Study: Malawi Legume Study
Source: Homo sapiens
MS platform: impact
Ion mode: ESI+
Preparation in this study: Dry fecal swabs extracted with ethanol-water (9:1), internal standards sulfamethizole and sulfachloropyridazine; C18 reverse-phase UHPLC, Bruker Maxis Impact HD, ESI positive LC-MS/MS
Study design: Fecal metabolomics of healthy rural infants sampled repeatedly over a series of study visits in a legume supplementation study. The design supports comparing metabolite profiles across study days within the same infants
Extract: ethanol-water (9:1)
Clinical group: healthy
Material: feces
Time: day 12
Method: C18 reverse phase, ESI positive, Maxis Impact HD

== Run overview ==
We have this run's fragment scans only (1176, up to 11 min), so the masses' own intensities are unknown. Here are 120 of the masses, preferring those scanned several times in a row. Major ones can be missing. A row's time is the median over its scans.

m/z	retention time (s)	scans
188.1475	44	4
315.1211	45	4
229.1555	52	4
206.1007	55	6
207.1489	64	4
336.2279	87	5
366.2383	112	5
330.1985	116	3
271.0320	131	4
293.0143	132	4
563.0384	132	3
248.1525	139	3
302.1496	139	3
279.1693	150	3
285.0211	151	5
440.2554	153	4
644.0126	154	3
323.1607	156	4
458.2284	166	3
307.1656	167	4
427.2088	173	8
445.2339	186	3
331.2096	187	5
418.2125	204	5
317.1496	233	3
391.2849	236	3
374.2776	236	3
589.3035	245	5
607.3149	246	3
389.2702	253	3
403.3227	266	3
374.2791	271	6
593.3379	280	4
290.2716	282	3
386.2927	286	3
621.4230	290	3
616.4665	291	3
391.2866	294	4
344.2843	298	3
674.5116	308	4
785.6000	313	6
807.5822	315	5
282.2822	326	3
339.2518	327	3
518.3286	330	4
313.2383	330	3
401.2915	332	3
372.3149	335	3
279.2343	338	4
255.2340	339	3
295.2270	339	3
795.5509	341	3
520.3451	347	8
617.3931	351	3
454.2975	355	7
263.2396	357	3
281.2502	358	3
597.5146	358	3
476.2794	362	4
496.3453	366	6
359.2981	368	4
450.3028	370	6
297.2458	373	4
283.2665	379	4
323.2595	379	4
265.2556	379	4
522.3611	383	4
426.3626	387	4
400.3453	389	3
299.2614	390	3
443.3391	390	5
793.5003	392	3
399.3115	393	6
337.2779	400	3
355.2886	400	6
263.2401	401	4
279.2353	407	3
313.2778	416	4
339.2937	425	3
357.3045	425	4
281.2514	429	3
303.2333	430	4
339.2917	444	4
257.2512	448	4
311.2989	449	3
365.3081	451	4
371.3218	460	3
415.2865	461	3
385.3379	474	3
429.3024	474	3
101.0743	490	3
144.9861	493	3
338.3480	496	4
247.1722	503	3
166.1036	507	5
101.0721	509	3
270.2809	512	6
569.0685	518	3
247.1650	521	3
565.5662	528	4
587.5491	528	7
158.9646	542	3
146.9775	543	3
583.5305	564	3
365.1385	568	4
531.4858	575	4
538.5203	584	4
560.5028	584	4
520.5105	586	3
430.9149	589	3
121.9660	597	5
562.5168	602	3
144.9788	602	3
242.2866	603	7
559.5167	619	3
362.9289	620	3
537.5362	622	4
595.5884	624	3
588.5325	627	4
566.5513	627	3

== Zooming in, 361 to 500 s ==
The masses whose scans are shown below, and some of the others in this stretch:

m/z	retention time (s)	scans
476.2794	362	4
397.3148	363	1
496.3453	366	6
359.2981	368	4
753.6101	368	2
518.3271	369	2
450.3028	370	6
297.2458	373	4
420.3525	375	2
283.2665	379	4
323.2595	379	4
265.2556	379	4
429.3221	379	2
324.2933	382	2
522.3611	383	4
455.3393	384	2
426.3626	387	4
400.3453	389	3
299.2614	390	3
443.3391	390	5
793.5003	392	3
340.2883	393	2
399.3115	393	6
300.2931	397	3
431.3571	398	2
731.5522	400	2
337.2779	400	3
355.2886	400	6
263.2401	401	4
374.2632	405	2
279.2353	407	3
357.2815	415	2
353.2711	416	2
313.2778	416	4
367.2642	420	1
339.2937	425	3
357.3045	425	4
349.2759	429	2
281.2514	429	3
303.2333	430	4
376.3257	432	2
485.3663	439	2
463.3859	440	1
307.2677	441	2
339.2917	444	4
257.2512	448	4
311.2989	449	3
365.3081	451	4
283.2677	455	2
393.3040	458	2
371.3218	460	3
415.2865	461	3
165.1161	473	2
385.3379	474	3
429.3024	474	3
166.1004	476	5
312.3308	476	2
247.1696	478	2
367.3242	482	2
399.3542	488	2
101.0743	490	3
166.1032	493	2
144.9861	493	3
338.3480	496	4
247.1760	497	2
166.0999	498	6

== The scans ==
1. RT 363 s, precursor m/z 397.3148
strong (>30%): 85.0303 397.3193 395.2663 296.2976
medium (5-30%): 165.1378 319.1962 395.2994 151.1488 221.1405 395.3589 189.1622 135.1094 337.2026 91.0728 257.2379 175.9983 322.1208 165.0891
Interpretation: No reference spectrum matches. No confident formula. Low-mass fragments fit 151.1488 C11H19+.

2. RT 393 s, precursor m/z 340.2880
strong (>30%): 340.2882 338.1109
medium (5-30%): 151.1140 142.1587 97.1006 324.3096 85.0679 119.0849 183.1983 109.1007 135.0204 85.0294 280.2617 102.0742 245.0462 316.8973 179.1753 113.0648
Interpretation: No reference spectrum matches. No confident formula. Low-mass fragments fit 97.1006 C7H13+, 85.0294 C4H5O2+.

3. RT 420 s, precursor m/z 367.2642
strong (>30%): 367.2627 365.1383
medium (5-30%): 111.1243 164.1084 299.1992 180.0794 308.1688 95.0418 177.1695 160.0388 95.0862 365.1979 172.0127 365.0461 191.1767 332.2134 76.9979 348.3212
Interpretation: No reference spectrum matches. No confident formula. Low-mass fragments fit 164.1084 C10H14NO+, 95.0862 C7H11+.

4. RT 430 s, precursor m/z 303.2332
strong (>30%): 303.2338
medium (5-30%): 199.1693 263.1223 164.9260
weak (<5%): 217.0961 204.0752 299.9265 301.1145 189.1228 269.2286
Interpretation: Best ion formula, uncertain: C20H31O2+. This scan alone may not settle the call.

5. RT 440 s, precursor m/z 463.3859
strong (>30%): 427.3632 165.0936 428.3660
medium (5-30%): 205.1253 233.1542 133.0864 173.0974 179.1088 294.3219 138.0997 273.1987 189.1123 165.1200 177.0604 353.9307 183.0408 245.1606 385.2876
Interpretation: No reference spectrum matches. No confident formula. Mass differences fit 2 H2O to 427.3632.

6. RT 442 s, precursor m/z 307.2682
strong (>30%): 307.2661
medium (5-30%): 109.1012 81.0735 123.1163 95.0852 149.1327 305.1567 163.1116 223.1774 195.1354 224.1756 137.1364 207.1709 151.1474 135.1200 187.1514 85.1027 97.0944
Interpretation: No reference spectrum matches. No confident formula. Low-mass fragments fit 95.0852 C7H11+.

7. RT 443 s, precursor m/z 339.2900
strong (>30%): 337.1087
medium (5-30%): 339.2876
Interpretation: Best ion formula, uncertain: C21H39O3+. This scan alone may not settle the call. Much of the strong signal is not assigned to this ion.

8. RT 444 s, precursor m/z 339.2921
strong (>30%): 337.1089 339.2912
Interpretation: Best ion formula, uncertain: C21H39O3+. This scan alone may not settle the call. Much of the strong signal is not assigned to this ion.

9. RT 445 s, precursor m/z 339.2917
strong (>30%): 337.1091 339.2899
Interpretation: Best ion formula, uncertain: C21H39O3+. This scan alone may not settle the call. Much of the strong signal is not assigned to this ion.

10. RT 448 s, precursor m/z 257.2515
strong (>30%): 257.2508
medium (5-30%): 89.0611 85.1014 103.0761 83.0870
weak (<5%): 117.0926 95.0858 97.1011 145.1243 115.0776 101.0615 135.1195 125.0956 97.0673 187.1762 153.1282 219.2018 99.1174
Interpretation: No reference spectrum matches. No confident formula.

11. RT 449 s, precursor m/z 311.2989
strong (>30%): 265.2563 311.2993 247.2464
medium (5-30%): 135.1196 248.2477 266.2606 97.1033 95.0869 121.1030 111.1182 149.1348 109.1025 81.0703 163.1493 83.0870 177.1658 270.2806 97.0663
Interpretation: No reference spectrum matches. No confident formula. Mass differences fit C2H6O to 265.2563. Low-mass fragments fit 109.1025 C8H13+, 95.0869 C7H11+, 81.0703 C6H9+.

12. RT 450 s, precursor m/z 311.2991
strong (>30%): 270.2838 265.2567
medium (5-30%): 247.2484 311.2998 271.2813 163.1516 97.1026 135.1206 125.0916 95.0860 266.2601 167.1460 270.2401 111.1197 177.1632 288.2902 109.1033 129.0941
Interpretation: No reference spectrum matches. No confident formula. Mass differences fit C2H6O to 265.2567. Low-mass fragments fit 95.0860 C7H11+.

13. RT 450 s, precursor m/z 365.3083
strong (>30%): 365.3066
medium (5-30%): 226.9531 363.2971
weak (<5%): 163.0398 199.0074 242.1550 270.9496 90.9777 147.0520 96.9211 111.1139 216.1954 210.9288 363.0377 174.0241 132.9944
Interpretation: Best ion formula, uncertain: C23H41O3+. This scan alone may not settle the call.

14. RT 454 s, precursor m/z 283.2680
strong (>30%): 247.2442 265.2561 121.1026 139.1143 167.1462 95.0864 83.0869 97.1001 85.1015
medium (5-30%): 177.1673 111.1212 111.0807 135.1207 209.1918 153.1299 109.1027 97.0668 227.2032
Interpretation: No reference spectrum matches. No confident formula. Mass differences fit H2O to 265.2561. Low-mass fragments fit 83.0869 C6H11+.

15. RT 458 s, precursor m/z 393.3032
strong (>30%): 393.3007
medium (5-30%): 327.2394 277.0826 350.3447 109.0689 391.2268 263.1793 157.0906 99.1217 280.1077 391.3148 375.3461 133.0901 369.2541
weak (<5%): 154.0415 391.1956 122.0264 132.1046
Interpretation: Best ion formula, uncertain: C24H41O4+. This scan alone may not settle the call.

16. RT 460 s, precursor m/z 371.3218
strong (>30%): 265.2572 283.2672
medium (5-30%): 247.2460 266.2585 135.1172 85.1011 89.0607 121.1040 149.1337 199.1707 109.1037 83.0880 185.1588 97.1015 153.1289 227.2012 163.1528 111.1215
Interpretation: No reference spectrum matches. No confident formula. Low-mass fragments fit 149.1337 C11H17+, 135.1172 C10H15+, 97.1015 C7H13+, 89.0607 C4H9O2+, 85.1011 C6H13+.

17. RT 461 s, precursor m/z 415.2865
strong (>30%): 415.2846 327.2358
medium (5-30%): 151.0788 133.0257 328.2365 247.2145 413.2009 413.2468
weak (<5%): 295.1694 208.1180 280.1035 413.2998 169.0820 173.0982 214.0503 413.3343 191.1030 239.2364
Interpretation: Best ion formula, uncertain: C26H39O4+. This scan alone may not settle the call.

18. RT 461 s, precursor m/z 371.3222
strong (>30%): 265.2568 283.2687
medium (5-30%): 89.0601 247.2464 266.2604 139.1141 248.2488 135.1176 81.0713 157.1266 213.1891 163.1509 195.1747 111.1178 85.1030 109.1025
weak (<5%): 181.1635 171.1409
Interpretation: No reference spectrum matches. No confident formula. Low-mass fragments fit 135.1176 C10H15+, 111.1178 C8H15+, 109.1025 C8H13+, 89.0601 C4H9O2+.

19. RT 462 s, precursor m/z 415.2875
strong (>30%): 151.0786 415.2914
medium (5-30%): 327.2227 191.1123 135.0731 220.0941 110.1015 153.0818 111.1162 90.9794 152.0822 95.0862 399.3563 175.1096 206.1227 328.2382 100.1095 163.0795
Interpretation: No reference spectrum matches. No confident formula. Low-mass fragments fit 111.1162 C8H15+, 95.0862 C7H11+.

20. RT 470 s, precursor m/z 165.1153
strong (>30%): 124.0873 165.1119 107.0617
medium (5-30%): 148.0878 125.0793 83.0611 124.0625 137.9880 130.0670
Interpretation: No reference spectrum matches. No confident formula. Mass differences fit NH3 to 148.0878. Low-mass fragments fit 83.0611 C4H7N2+.

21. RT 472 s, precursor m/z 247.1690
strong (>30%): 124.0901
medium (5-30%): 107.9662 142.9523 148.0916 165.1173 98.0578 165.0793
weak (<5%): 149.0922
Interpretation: Ion formula C12H19N6+; adduct and structure open. This scan alone may not settle the call. Much of the strong signal is not assigned to this ion.

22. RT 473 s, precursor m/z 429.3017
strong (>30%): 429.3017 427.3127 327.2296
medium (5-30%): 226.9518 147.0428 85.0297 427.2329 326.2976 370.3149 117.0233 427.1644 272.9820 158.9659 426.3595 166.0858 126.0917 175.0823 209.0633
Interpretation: Best ion formula, uncertain: C27H41O4+. This scan alone may not settle the call.

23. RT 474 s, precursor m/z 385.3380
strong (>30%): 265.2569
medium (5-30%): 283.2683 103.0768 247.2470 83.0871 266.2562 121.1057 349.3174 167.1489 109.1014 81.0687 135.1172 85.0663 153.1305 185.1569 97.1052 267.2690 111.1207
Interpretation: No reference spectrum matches. No confident formula. Low-mass fragments fit 135.1172 C10H15+, 109.1014 C8H13+.

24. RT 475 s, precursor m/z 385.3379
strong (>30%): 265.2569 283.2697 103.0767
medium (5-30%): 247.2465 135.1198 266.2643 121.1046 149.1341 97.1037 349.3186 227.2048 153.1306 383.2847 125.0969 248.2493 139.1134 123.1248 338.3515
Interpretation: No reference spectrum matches. No confident formula. Mass differences fit 2 H2O to 349.3186. Low-mass fragments fit 125.0969 C8H13O+, 103.0767 C5H11O2+.

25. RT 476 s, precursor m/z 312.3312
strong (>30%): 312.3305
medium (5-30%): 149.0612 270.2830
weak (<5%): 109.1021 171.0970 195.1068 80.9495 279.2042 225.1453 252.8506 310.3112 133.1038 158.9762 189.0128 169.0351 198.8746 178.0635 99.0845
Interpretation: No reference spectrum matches. No confident formula. Mass differences fit C3H6 to 270.2830. Low-mass fragments fit 109.1021 C8H13+.

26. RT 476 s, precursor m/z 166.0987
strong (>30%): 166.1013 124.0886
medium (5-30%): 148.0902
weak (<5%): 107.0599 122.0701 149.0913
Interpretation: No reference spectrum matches. Candidate ion formulas, none certain: C8H12N3O+, score 0.56. If right, neutral C8H11N3O, [M+H]+. If C8H12N3O+: peaks explained: 122.0701 C6H8N3+, 107.0599 C6H7N2+. Mass differences fit C2H2O to 124.0886.

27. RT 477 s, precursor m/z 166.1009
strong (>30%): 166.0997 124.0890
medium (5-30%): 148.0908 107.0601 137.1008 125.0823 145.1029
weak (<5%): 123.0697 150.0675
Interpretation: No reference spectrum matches. No confident formula. Mass differences fit H2O to 148.0908.

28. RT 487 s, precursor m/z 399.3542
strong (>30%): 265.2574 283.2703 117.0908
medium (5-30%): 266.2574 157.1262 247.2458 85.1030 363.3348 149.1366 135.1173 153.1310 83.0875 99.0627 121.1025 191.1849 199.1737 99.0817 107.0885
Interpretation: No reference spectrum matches. No confident formula. Mass differences fit 2 H2O to 363.3348. Low-mass fragments fit 135.1173 C10H15+, 121.1025 C9H13+, 99.0817 C6H11O+.

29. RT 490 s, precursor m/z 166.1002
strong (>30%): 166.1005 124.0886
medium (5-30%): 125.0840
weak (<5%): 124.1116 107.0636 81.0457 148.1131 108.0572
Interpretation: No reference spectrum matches. No confident formula. Mass differences fit C2H2O to 124.0886. Low-mass fragments fit 81.0457 C4H5N2+.

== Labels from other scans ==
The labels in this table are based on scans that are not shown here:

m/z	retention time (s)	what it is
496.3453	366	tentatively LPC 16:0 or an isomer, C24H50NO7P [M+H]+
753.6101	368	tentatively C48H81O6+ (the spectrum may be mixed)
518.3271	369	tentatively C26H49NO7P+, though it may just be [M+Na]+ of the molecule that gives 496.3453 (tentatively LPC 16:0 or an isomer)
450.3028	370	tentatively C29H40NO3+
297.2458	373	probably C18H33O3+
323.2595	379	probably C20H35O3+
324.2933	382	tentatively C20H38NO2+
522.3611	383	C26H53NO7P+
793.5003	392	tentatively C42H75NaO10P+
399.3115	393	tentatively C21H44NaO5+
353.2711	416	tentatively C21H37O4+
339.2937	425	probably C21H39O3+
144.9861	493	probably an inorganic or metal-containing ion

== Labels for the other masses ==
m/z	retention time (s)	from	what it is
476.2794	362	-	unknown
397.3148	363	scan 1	unknown
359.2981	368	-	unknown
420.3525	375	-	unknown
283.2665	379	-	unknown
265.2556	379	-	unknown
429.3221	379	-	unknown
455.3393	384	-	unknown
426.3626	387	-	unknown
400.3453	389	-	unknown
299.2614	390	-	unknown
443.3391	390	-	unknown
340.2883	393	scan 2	unknown
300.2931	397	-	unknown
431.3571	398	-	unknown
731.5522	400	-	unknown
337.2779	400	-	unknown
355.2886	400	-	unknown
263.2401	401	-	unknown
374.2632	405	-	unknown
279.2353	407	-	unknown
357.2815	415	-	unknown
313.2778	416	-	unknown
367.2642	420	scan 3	unknown
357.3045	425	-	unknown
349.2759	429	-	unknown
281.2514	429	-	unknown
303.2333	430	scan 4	tentatively C20H31O2+
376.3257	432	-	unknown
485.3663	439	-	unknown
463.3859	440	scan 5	unknown
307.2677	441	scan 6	unknown
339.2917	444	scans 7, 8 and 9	tentatively C21H39O3+ (the spectrum may be mixed)
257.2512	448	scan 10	unknown
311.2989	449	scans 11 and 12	unknown
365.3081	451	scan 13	tentatively C23H41O3+
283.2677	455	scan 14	unknown
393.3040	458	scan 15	tentatively C24H41O4+
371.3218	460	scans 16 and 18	unknown
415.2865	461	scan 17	tentatively C26H39O4+
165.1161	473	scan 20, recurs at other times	unknown (perhaps background, or a peak's tail)
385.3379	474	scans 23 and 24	unknown
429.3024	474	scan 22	tentatively C27H41O4+
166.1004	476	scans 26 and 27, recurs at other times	unknown (perhaps background, or a peak's tail)
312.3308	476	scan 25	unknown
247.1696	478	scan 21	probably C12H19N6+ (the spectrum may be mixed)
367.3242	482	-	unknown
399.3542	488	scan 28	unknown
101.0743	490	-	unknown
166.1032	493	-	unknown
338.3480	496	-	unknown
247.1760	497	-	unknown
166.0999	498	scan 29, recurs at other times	unknown (perhaps background, or a peak's tail)